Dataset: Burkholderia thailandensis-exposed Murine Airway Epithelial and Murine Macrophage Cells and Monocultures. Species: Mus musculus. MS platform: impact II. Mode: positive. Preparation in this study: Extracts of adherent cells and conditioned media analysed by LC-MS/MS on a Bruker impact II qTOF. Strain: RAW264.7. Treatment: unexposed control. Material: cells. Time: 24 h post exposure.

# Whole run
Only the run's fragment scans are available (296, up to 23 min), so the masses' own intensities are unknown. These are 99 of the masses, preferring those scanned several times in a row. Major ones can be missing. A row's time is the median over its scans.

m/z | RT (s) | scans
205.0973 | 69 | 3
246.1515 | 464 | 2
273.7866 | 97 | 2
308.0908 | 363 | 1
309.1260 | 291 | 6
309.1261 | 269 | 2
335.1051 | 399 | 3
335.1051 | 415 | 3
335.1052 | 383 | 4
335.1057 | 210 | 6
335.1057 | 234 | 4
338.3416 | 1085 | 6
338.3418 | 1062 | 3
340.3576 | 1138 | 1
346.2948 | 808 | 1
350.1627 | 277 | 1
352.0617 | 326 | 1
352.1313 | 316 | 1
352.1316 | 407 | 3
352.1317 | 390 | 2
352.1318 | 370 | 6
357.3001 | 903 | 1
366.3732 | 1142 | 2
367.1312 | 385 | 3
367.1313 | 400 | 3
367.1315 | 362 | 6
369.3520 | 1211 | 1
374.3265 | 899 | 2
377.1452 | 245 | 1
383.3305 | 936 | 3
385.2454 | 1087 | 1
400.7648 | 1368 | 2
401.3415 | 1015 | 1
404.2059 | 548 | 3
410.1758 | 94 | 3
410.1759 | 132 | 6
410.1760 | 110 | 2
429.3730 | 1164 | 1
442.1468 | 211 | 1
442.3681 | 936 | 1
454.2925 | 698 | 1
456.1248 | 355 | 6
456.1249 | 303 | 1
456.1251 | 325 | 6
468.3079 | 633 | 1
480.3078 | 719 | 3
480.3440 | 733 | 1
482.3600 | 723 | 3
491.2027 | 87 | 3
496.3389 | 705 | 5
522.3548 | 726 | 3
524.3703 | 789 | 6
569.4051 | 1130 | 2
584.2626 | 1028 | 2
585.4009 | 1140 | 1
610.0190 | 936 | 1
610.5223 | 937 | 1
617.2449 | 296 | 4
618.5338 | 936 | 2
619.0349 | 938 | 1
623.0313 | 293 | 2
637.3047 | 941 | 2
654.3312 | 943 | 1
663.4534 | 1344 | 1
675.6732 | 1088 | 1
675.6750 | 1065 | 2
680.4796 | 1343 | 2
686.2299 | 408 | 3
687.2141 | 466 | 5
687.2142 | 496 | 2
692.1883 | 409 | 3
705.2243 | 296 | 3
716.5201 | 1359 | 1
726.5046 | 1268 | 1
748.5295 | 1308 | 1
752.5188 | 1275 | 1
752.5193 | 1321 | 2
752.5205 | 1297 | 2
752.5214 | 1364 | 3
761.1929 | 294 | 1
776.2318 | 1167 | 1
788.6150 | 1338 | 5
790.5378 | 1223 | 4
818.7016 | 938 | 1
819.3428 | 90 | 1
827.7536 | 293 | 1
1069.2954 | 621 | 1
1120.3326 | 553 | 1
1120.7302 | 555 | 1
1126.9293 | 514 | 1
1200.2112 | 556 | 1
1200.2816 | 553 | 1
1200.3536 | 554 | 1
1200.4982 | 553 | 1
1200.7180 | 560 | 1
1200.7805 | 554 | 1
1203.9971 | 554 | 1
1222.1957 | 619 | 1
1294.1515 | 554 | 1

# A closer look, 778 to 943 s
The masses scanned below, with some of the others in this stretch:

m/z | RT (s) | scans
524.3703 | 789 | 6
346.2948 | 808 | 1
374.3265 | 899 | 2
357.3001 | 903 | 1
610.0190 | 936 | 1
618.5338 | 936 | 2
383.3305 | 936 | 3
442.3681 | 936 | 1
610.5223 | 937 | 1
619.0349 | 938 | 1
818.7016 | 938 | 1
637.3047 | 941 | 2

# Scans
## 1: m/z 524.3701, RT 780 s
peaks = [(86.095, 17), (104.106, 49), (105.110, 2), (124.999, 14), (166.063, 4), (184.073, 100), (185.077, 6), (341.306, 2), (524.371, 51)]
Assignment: lysophosphatidylcholine; LPC 18:0; C26H54NO7P; [M+H]+.
Peak formulas, by exact mass: m/z 86.095 C5H12N+ | m/z 104.106 C5H14NO+ | m/z 124.999 C2H6O4P+ | m/z 524.371 C26H55NO7P+ (precursor)

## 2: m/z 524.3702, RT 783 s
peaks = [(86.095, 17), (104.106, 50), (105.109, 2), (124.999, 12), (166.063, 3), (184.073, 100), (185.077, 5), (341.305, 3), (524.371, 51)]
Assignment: Level 3: LPC 18:0 | C26H54NO7P | [M+H]+.
Peak formulas, by exact mass: m/z 86.095 C5H12N+ | m/z 104.106 C5H14NO+ | m/z 124.999 C2H6O4P+ | m/z 524.371 C26H55NO7P+ (precursor)

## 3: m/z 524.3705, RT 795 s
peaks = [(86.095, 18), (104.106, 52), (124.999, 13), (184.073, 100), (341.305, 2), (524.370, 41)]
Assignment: Lipid: LPC 18:0 (C26H54NO7P, [M+H]+).
Peak formulas, by exact mass: m/z 86.095 C5H12N+ | m/z 104.106 C5H14NO+ | m/z 124.999 C2H6O4P+ | m/z 184.073 C5H15NO4P+ | m/z 524.370 C26H55NO7P+ (precursor)

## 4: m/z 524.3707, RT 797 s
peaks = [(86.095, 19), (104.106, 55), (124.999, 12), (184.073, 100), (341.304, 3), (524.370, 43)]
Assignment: LPC 18:0, C26H54NO7P, [M+H]+; lysophosphatidylcholine by its class-specific fragments.
Peak formulas, by exact mass: m/z 86.095 C5H12N+ | m/z 104.106 C5H14NO+ | m/z 124.999 C2H6O4P+ | m/z 184.073 C5H15NO4P+ | m/z 524.370 C26H55NO7P+ (precursor)

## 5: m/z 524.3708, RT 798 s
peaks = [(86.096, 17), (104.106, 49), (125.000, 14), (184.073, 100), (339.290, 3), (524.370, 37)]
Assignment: LPC 18:0, C26H54NO7P, [M+H]+; lysophosphatidylcholine by its class-specific fragments.
Peak formulas, by exact mass: m/z 86.096 C5H12N+ | m/z 104.106 C5H14NO+ | m/z 125.000 C2H6O4P+ | m/z 184.073 C5H15NO4P+ | m/z 524.370 C26H55NO7P+ (precursor)

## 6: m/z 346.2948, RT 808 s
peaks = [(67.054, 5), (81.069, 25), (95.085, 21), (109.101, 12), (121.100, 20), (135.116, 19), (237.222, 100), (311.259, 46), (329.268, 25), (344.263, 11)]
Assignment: The ion is C19H40NO4+.

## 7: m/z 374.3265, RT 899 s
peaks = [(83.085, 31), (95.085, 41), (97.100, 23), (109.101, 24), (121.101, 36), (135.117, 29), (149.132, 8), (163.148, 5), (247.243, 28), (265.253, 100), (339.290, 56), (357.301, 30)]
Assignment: The ion is C21H44NO4+. This scan alone may not settle the call.

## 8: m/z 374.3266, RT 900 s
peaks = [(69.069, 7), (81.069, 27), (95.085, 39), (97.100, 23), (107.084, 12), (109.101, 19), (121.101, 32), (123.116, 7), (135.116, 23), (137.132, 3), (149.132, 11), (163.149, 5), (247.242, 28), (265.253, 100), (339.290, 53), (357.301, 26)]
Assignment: The ion is C21H44NO4+.

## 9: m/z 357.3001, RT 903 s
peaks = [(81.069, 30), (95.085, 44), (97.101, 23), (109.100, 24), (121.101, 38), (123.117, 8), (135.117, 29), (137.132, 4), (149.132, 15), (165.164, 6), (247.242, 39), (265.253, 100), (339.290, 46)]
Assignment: Best ion formula, uncertain: C21H41O4+. This scan alone may not settle the call. (p = 0.67).
Peak formulas, by exact mass: m/z 81.069 C6H9+ | m/z 95.085 C7H11+ | m/z 97.101 C7H13+ | m/z 109.100 C8H13+ | m/z 121.101 C9H13+ | m/z 123.117 C9H15+ | m/z 135.117 C10H15+ | m/z 149.132 C11H17+ | m/z 165.164 C12H21+

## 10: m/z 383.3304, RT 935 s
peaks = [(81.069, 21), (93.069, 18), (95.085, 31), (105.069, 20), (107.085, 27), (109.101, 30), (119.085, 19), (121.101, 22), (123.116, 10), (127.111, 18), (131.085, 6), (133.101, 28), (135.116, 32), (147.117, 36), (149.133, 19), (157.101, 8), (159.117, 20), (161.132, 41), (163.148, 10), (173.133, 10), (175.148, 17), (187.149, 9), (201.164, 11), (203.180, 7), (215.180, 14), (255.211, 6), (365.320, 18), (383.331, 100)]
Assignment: Fragments with one fitting formula: 163.148 C12H19+, 161.132 C12H17+, 135.116 C10H15+, 133.101 C10H13+, 131.085 C10H11+, 127.111 C8H15O+, 123.116 C9H15+, 121.101 C9H13+, 119.085 C9H11+, 109.101 C8H13+, 107.085 C8H11+, 105.069 C8H9+, 95.085 C7H11+, 93.069 C7H9+, 81.069 C6H9+. Formula: undetermined. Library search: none.

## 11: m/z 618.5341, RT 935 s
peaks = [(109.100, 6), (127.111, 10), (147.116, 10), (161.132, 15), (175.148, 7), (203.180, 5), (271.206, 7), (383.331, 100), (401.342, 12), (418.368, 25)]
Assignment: Fragments with one fitting formula: 147.116 C11H15+, 127.111 C8H15O+, 109.100 C8H13+. Formula: undetermined. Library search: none.

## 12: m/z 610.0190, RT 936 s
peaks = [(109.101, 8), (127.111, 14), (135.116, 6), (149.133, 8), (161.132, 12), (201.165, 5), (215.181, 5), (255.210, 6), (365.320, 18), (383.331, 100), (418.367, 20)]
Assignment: Fragments with one fitting formula: 135.116 C10H15+, 127.111 C8H15O+, 109.101 C8H13+. Formula: undetermined. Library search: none.

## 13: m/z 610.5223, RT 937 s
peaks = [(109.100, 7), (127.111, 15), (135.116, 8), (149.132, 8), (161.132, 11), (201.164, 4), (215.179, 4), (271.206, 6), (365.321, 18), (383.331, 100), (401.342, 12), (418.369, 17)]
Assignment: Candidate ion formulas, none certain: C37H72NO3S+, score 0.71. The first would be C37H71NO3S as [M+H]+. Assuming C37H72NO3S+: fragment formulas: 418.369 C24H52NO2S+, 401.342 C24H49O2S+, 383.331 C24H47OS+, 365.321 C24H45S+, 271.206 C16H31OS+, 161.132 C12H17+, 149.132 C11H17+, 135.116 C10H15+, 127.111 C8H15O+, 109.100 C8H13+. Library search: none.

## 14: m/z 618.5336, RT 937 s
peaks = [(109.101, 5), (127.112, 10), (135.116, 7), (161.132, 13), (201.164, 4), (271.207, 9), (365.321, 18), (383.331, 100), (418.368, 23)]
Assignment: Fragments with one fitting formula: 161.132 C12H17+, 135.116 C10H15+. Formula: undetermined. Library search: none.

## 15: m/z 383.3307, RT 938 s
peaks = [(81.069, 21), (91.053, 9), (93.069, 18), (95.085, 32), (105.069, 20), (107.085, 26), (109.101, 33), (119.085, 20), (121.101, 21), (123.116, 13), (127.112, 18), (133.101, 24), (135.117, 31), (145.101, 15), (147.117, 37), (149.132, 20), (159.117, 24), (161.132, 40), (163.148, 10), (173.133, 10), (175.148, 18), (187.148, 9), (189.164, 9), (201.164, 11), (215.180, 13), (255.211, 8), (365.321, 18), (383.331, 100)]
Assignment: Fragments with one fitting formula: 149.132 C11H17+, 135.117 C10H15+, 133.101 C10H13+, 127.112 C8H15O+, 123.116 C9H15+, 121.101 C9H13+, 119.085 C9H11+, 109.101 C8H13+, 107.085 C8H11+, 105.069 C8H9+, 95.085 C7H11+, 93.069 C7H9+, 91.053 C7H7+, 81.069 C6H9+. Commonly read as 91.053 (benzyl or tropylium), though other structures fit. Formula: undetermined. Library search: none.

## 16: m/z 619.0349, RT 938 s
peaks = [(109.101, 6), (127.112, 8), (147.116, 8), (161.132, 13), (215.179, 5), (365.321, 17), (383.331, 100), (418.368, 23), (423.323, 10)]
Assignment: Fragments with one fitting formula: 161.132 C12H17+, 147.116 C11H15+, 109.101 C8H13+. Formula: undetermined. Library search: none.

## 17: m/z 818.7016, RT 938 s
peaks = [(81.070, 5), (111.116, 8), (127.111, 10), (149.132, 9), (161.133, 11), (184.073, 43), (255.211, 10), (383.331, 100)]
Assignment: Fragments with one fitting formula: 149.132 C11H17+, 111.116 C8H15+. Formula: undetermined. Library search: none.

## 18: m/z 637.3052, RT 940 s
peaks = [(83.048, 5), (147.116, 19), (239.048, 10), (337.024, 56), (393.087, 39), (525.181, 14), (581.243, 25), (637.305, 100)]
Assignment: Tentatively CC(C)(C)c1ccc(OP2(=O)OCC3(CO2)COP(=O)(Oc2ccc(C(C)(C)C)cc2C(C)(C)C)OC3)c(C(C)(C)C)c1 (C33H50O8P2, [M+H]+). (p = 0.64).
Structure candidates for C33H50O8P2 [M+H]+, most likely first: CC(C)(C)c1ccc(OP2(=O)OCC3(CO2)COP(=O)(Oc2ccc(C(C)(C)C)cc2C(C)(C)C)OC3)c(C(C)(C)C)c1: 64% | none of these: 36%
Peak formulas, by exact mass: m/z 83.048 C5H7O+ | m/z 147.116 C11H15+ | m/z 337.024 C18H10O5P+ | m/z 637.305 C33H51O8P2+ (precursor)

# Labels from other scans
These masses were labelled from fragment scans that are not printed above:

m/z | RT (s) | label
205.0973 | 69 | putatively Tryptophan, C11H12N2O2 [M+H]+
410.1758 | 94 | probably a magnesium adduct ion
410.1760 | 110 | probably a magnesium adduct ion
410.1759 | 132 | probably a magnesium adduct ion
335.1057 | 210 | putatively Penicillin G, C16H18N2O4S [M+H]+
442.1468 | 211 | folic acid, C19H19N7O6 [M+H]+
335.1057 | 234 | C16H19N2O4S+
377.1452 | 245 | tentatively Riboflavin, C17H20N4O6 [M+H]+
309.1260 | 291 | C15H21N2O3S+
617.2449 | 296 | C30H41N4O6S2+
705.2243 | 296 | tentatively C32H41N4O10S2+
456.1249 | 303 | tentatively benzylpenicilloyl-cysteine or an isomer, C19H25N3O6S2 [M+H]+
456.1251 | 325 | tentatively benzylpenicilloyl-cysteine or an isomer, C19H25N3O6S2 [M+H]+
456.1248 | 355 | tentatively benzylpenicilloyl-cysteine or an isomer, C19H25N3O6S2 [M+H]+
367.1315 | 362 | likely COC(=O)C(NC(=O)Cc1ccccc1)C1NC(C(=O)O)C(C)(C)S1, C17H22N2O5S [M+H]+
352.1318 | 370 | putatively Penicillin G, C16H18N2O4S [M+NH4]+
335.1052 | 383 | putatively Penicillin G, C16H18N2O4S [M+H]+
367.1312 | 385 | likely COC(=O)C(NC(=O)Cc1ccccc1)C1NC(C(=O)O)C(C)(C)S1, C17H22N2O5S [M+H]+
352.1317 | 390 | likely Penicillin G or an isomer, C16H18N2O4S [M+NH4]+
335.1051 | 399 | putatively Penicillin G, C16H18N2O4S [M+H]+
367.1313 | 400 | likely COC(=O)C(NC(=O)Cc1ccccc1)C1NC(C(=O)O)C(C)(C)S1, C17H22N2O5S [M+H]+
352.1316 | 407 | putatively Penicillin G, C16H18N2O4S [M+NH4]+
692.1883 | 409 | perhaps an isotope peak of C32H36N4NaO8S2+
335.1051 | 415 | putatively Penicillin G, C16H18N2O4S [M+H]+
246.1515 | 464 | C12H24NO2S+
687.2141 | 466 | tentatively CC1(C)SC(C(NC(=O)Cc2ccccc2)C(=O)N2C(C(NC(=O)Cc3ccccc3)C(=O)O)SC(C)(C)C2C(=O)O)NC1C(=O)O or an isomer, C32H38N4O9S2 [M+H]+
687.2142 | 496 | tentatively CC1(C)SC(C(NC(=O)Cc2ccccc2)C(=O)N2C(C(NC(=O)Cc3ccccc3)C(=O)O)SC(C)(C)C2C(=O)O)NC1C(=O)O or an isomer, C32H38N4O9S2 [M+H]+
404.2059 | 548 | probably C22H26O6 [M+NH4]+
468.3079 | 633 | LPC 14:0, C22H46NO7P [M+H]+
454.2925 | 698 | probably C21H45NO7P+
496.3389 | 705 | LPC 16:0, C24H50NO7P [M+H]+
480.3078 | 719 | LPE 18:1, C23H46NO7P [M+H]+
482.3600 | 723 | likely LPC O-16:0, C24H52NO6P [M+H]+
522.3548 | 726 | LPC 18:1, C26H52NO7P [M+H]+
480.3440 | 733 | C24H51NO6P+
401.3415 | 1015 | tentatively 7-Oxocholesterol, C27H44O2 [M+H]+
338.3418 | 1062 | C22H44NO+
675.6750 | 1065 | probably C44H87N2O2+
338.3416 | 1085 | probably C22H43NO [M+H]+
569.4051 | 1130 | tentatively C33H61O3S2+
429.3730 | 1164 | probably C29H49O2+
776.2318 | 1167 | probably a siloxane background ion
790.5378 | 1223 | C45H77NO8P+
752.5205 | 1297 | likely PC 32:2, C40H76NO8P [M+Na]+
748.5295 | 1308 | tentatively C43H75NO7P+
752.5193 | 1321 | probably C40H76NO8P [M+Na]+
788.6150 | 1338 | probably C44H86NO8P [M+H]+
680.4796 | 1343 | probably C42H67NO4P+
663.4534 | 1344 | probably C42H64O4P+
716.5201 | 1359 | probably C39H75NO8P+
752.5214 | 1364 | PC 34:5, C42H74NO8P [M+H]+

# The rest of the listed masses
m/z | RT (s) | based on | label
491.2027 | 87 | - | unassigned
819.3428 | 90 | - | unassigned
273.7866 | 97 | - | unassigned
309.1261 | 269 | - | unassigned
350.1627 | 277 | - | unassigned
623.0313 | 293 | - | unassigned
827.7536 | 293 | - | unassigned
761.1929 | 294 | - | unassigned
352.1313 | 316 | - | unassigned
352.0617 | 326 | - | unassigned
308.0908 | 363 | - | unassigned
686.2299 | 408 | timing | probably [2M+NH4]+ of the molecule that gives 352.1316 (putatively Penicillin G)
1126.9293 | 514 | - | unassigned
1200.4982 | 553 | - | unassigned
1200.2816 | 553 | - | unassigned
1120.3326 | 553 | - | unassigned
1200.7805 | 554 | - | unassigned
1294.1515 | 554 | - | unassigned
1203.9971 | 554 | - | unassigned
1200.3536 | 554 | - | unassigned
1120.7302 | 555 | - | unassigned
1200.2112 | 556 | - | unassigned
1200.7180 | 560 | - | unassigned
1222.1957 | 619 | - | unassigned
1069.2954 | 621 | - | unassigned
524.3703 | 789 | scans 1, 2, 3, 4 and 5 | LPC 18:0, C26H54NO7P [M+H]+
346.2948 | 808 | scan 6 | probably C19H40NO4+
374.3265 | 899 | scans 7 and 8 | probably C21H44NO4+
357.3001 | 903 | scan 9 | tentatively C21H41O4+
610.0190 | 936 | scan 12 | unassigned
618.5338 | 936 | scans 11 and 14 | unassigned
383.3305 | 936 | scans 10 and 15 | unassigned
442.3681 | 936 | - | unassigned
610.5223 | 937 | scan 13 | unassigned
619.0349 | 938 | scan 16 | unassigned
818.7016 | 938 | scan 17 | unassigned
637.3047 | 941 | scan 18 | tentatively CC(C)(C)c1ccc(OP2(=O)OCC3(CO2)COP(=O)(Oc2ccc(C(C)(C)C)cc2C(C)(C)C)OC3)c(C(C)(C)C)c1, C33H50O8P2 [M+H]+, usually a lab contaminant
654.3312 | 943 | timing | probably [M+NH4]+ of the molecule that gives 637.3047 (C33H50O8P2), usually a lab contaminant
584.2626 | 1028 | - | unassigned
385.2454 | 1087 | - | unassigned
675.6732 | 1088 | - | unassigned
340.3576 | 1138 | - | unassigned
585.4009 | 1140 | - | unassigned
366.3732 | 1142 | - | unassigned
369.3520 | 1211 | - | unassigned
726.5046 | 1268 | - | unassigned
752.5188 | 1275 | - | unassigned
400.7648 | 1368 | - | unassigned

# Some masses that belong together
- At 407 s, 2 masses probably come from one molecule, putatively Penicillin G (C16H18N2O4S): 352.1316 [M+NH4]+ and 686.2299 [2M+NH4]+.
- At 941 s, 2 masses probably come from one molecule, tentatively CC(C)(C)c1ccc(OP2(=O)OCC3(CO2)COP(=O)(Oc2ccc(C(C)(C)C)cc2C(C)(C)C)OC3)c(C(C)(C)C)c1 (C33H50O8P2), usually a lab contaminant: 637.3047 [M+H]+ and 654.3312 [M+NH4]+.